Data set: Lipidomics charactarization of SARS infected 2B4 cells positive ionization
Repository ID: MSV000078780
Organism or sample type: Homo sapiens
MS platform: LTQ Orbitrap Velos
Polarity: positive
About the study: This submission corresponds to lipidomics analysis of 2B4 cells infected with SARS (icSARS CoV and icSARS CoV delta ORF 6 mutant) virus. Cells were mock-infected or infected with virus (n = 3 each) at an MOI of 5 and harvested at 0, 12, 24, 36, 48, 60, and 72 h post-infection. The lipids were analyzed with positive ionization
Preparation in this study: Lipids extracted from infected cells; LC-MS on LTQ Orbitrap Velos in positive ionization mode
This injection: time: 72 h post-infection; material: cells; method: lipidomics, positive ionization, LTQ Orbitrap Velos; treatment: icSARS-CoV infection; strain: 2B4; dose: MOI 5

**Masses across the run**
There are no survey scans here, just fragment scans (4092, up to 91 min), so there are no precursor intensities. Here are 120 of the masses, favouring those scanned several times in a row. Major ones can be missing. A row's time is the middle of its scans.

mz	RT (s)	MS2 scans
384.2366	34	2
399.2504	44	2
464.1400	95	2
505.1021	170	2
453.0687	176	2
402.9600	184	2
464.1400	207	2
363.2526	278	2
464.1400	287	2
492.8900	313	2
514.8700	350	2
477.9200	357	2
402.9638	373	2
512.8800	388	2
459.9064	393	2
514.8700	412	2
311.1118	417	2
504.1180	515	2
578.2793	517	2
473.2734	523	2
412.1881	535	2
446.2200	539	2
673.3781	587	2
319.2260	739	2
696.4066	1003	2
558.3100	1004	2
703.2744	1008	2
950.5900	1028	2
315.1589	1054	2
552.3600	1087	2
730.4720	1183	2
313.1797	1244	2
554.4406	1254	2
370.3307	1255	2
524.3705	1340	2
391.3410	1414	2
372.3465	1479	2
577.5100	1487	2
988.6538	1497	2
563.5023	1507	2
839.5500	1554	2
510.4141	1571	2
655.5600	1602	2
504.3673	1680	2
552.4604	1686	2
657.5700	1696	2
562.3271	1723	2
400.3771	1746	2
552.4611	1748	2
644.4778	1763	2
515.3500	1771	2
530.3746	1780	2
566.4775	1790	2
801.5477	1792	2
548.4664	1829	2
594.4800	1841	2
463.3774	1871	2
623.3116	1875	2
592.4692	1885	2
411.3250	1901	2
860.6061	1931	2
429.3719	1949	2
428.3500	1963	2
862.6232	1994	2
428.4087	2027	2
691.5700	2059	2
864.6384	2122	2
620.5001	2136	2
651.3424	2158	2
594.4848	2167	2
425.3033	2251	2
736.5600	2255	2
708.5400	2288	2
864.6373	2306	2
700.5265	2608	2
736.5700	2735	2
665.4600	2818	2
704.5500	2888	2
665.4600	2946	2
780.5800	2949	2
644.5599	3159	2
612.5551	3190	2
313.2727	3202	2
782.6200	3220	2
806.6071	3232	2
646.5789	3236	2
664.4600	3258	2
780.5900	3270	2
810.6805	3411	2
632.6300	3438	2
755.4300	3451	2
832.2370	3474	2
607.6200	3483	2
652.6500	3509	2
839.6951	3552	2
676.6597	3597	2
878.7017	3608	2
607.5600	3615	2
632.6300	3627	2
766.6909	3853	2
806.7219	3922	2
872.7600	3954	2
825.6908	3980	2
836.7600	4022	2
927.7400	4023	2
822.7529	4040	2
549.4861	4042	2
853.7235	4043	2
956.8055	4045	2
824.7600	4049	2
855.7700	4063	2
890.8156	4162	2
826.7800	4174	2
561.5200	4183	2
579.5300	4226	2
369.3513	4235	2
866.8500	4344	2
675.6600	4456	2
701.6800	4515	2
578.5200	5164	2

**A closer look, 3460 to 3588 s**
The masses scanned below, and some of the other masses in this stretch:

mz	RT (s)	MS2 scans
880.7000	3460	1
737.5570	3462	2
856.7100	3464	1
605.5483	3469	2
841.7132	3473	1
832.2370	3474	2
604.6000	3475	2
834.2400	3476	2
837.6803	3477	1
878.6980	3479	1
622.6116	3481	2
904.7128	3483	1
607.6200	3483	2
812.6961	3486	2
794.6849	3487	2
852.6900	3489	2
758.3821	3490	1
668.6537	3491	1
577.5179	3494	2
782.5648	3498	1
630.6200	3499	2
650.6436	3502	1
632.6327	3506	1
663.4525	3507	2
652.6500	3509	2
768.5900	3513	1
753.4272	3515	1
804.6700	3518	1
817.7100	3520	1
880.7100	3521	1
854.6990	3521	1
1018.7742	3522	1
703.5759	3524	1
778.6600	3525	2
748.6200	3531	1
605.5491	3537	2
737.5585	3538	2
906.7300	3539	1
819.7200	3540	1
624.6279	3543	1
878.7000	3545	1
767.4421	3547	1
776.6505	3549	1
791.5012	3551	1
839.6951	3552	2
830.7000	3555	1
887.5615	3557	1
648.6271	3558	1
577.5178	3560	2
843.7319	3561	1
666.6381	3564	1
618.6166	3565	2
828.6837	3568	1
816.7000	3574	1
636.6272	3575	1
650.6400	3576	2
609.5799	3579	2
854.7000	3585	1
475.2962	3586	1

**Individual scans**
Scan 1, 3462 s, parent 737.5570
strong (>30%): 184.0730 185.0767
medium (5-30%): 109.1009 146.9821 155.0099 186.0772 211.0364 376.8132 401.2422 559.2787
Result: Probably SM 37:5;O2, C42H77N2O6P, as [M+H]+.
Annotated peaks: 109.1009 = C8H13+ | 155.0099 = C3H8O5P+ | 184.0730 = C5H15NO4P+ | 211.0364 = C6H12O6P+

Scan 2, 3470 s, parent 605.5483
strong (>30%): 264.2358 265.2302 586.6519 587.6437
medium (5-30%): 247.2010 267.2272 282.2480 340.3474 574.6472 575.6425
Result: Composition C39H73O4+; not identified further. This scan alone may not settle the call. Some main peaks are unassigned, so the spectrum may be mixed.

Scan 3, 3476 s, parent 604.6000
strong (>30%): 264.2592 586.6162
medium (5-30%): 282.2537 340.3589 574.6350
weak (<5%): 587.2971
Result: Reads as inorganic or metal-containing ion.

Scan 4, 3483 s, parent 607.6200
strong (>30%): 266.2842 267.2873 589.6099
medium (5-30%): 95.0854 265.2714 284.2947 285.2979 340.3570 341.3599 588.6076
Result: Tentative composition C40H80NO2+. What was isolated is the M+1 isotope of that ion.

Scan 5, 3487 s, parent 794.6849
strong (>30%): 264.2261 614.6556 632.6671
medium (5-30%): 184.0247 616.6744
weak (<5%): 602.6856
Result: Tentative composition C48H92NO7+.

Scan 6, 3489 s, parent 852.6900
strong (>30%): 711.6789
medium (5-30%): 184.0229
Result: Tentative composition C48H95NNaO9+. This ion alone may not settle the call.

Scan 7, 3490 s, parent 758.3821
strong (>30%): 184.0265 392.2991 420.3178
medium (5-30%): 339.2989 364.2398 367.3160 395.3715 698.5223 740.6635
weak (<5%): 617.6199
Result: Formula C41H49F2N7O5 ([M+H]+), rings plus double bonds: 20. No structure assigned.
Annotated peaks: 184.0265 = C5H3FN5O2+ | 367.3160 = C24H41F2+

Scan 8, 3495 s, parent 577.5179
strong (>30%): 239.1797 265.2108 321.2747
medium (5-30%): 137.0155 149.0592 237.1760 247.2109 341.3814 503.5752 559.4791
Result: Tentative composition C37H69O4+. Some main peaks are unassigned, so the spectrum may be mixed.

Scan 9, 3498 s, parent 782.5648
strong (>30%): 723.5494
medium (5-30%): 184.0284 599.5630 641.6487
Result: Tentative composition C42H82NNaO8P+. This scan alone may not settle the call.

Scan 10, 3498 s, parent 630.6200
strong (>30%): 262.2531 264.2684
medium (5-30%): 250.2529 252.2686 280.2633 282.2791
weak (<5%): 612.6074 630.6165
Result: ceramide; Cer 42:2;O2; C42H81NO3; [M+H-H2O]+.
Annotated peaks: 250.2529 = C17H32N+ | 252.2686 = C17H34N+ | 262.2531 = C18H32N+ | 264.2684 = C18H34N+ | 280.2633 = C18H34NO+ | 282.2791 = C18H36NO+ | 612.6074 = C42H78NO+ | 630.6165 = C42H80NO2+ precursor

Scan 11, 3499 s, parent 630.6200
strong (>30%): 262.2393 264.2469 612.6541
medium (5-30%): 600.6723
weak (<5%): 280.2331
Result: Composition C42H80NO2+; not identified further. This scan alone may not settle the call. Some main peaks are unassigned, so the spectrum may be mixed.

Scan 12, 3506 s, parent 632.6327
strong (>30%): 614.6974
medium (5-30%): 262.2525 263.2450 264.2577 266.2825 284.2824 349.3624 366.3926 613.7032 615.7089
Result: Tentative composition C42H82NO2+. This scan alone may not settle the call.

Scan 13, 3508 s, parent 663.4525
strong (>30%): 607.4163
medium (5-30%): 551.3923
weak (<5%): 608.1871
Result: Composition C42H64O4P+; not identified further. This scan alone may not settle the call. Some main peaks are unassigned, so the spectrum may be mixed.

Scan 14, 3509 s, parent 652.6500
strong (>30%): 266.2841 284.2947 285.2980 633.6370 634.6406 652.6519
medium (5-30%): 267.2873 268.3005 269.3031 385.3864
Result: Composition C42H84NO3+; not identified further. What was isolated is the M+2 isotope of that ion.

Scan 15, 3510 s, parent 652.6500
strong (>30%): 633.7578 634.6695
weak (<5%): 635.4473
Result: Tentative composition C42H84NO3+. What was isolated is the M+2 isotope of that ion.

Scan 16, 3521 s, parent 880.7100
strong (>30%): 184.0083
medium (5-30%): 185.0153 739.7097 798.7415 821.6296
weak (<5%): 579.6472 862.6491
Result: Tentative composition C52H99NO7P+. This scan alone may not settle the call.

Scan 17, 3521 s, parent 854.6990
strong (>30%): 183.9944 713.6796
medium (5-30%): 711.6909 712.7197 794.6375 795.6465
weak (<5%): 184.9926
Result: Ion C50H97NO7P+, likely [M+H]+ of C50H96NO7P; structure open. This scan alone may not settle the call.
Annotated peaks: 712.7197 = C45H94NO4+ | 713.6796 = C48H89O3+ | 795.6465 = C47H90NO6P+•

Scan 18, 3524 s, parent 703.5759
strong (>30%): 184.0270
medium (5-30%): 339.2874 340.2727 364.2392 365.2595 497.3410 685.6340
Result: Tentative formulas, best first: C46H75N2O3+, score 0.09.

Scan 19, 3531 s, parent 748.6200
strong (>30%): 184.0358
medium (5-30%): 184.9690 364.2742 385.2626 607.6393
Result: Tentative composition C42H87NO7P+. This scan alone may not settle the call.
Annotated peaks: 184.0358 = C4H11NO5P+ | 607.6393 = C41H83O2+

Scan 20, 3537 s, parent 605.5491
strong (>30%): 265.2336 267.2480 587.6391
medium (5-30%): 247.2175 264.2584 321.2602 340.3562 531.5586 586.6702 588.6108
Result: Composition C39H73O4+; not identified further. This scan alone may not settle the call. Some main peaks are unassigned, so the spectrum may be mixed.

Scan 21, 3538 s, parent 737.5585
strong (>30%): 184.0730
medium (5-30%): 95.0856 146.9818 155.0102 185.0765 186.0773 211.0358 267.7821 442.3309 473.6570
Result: Probably SM 37:5;O2, C42H77N2O6P, as [M+H]+.
Annotated peaks: 95.0856 = C7H11+ | 155.0102 = C3H8O5P+ | 184.0730 = C5H15NO4P+ | 211.0358 = C6H12O6P+ | 442.3309 = C28H44NO3+

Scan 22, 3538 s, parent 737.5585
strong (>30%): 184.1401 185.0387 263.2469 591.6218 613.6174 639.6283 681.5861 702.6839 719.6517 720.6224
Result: Tentative composition C42H78N2O6P+. This scan alone may not settle the call. Some main peaks are unassigned, so the spectrum may be mixed.

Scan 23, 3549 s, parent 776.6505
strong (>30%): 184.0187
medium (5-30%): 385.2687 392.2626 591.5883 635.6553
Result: Tentative composition C44H91NO7P+. This scan alone may not settle the call. Some main peaks are unassigned, so the spectrum may be mixed.

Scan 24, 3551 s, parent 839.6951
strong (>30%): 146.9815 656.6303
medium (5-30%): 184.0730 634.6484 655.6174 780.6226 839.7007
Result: Ion C47H97N2NaO6P+, likely [M+Na]+ of C47H97N2O6P; structure open. Likely class: Sphingolipids.
Annotated peaks: 146.9815 = C2H5NaO4P+ | 634.6484 = C42H84NO2+ | 656.6303 = C42H83NNaO2+ | 780.6226 = C44H88NNaO6P+ | 839.7007 = C47H97N2NaO6P+ precursor

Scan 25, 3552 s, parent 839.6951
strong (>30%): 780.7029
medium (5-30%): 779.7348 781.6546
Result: Tentative composition C47H97N2NaO6P+. This scan alone may not settle the call.

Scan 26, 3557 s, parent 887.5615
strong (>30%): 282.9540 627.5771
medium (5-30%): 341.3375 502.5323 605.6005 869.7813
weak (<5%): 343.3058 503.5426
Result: Composition C45H85NaO13P+; not identified further. This scan alone may not settle the call.

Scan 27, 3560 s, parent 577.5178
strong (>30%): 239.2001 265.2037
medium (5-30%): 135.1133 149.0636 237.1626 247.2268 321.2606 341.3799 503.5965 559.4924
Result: Composition C37H69O4+; not identified further. This scan alone may not settle the call.

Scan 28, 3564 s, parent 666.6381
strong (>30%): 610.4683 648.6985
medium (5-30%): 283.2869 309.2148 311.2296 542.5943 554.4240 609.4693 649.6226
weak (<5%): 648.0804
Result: Tentative composition C42H84NO4+. Some main peaks are unassigned, so the spectrum may be mixed.

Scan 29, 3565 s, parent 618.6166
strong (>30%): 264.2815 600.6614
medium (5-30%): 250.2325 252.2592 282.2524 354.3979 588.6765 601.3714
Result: Reads as inorganic or metal-containing ion.

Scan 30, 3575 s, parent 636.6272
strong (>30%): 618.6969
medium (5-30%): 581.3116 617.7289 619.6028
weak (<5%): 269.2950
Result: Composition C41H82NO3+; not identified further. This scan alone may not settle the call.

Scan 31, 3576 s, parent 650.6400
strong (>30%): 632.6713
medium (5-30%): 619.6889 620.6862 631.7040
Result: Composition C42H84NO3+; not identified further. This scan alone may not settle the call. Some main peaks are unassigned, so the spectrum may be mixed.

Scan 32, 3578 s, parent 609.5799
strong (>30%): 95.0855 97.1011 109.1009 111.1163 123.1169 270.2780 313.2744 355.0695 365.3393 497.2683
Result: Tentative composition C39H77O4+.

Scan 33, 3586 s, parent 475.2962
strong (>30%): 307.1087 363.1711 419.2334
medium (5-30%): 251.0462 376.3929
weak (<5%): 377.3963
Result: Ion C28H44O4P+, likely [M+H]+ of C28H43O4P; structure open. Likely class: Organic phosphoric acids and derivatives.
Annotated peaks: 251.0462 = C12H12O4P+ | 307.1087 = C16H20O4P+ | 363.1711 = C20H28O4P+ | 419.2334 = C24H36O4P+
Structure candidates for C28H43O4P [M+H]+, most likely first: bis(2,4-ditert-butylphenyl) hydrogen phosphate, CC(C)(C)c1ccc(OP(=O)(O)Oc2ccc(C(C)(C)C)cc2C(C)(C)C)c(C(C)(C)C)c1: 35% | none of these: 65%

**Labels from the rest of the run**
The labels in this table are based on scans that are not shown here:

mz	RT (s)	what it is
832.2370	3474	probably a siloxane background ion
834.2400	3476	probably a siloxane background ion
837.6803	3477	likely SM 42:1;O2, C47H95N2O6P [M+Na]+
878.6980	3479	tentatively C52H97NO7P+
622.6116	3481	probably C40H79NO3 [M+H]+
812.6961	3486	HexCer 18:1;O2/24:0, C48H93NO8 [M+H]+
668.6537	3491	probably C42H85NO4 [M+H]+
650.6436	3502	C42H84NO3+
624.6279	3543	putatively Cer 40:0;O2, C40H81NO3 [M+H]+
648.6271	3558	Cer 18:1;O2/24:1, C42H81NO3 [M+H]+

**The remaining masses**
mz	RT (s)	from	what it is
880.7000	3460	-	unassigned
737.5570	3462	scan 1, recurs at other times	likely SM 37:5;O2, C42H77N2O6P [M+H]+ (perhaps background, or a peak's tail)
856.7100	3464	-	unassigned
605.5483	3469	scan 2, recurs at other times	probably C39H73O4+ (the spectrum may be mixed) (perhaps background, or a peak's tail)
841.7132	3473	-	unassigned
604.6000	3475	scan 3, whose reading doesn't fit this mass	unassigned
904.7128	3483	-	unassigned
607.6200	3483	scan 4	perhaps an isotope peak of C40H80NO2+
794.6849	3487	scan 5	tentatively C48H92NO7+
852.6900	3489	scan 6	tentatively C48H95NNaO9+
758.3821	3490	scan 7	probably C41H49F2N7O5 [M+H]+
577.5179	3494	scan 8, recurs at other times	tentatively C37H69O4+ (the spectrum may be mixed) (perhaps background, or a peak's tail)
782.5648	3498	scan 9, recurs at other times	tentatively C42H82NNaO8P+ (perhaps background, or a peak's tail)
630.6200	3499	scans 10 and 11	Cer 42:2;O2, C42H81NO3 [M+H-H2O]+
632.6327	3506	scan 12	tentatively C42H82NO2+
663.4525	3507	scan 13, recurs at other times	probably C42H64O4P+ (the spectrum may be mixed) (perhaps background, or a peak's tail)
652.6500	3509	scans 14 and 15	perhaps an isotope peak of C42H84NO3+
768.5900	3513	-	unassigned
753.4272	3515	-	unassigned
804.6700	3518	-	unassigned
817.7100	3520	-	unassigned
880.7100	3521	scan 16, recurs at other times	tentatively C52H99NO7P+ (perhaps background, or a peak's tail)
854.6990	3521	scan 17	probably C50H96NO7P [M+H]+
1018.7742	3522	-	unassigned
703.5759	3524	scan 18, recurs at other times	unassigned (perhaps background, or a peak's tail)
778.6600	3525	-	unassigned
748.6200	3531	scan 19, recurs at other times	tentatively C42H87NO7P+ (perhaps background, or a peak's tail)
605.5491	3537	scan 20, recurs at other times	probably C39H73O4+ (the spectrum may be mixed) (perhaps background, or a peak's tail)
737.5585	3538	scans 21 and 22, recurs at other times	likely SM 37:5;O2, C42H77N2O6P [M+H]+ (perhaps background, or a peak's tail)
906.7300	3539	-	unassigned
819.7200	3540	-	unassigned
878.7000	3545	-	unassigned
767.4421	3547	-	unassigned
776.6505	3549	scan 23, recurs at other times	tentatively C44H91NO7P+ (the spectrum may be mixed) (perhaps background, or a peak's tail)
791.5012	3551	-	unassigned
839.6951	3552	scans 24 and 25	probably C47H97N2O6P [M+Na]+
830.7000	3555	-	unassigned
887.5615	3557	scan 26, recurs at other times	probably C45H85NaO13P+ (perhaps background, or a peak's tail)
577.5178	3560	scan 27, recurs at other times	probably C37H69O4+ (perhaps background, or a peak's tail)
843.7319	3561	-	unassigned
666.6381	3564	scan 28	tentatively C42H84NO4+ (the spectrum may be mixed)
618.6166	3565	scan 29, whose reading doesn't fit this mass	unassigned
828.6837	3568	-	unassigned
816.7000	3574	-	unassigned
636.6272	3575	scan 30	probably C41H82NO3+
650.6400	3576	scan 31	probably C42H84NO3+ (the spectrum may be mixed)
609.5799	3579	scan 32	tentatively C39H77O4+
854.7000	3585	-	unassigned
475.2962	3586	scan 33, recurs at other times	probably C28H43O4P [M+H]+ (perhaps background, or a peak's tail)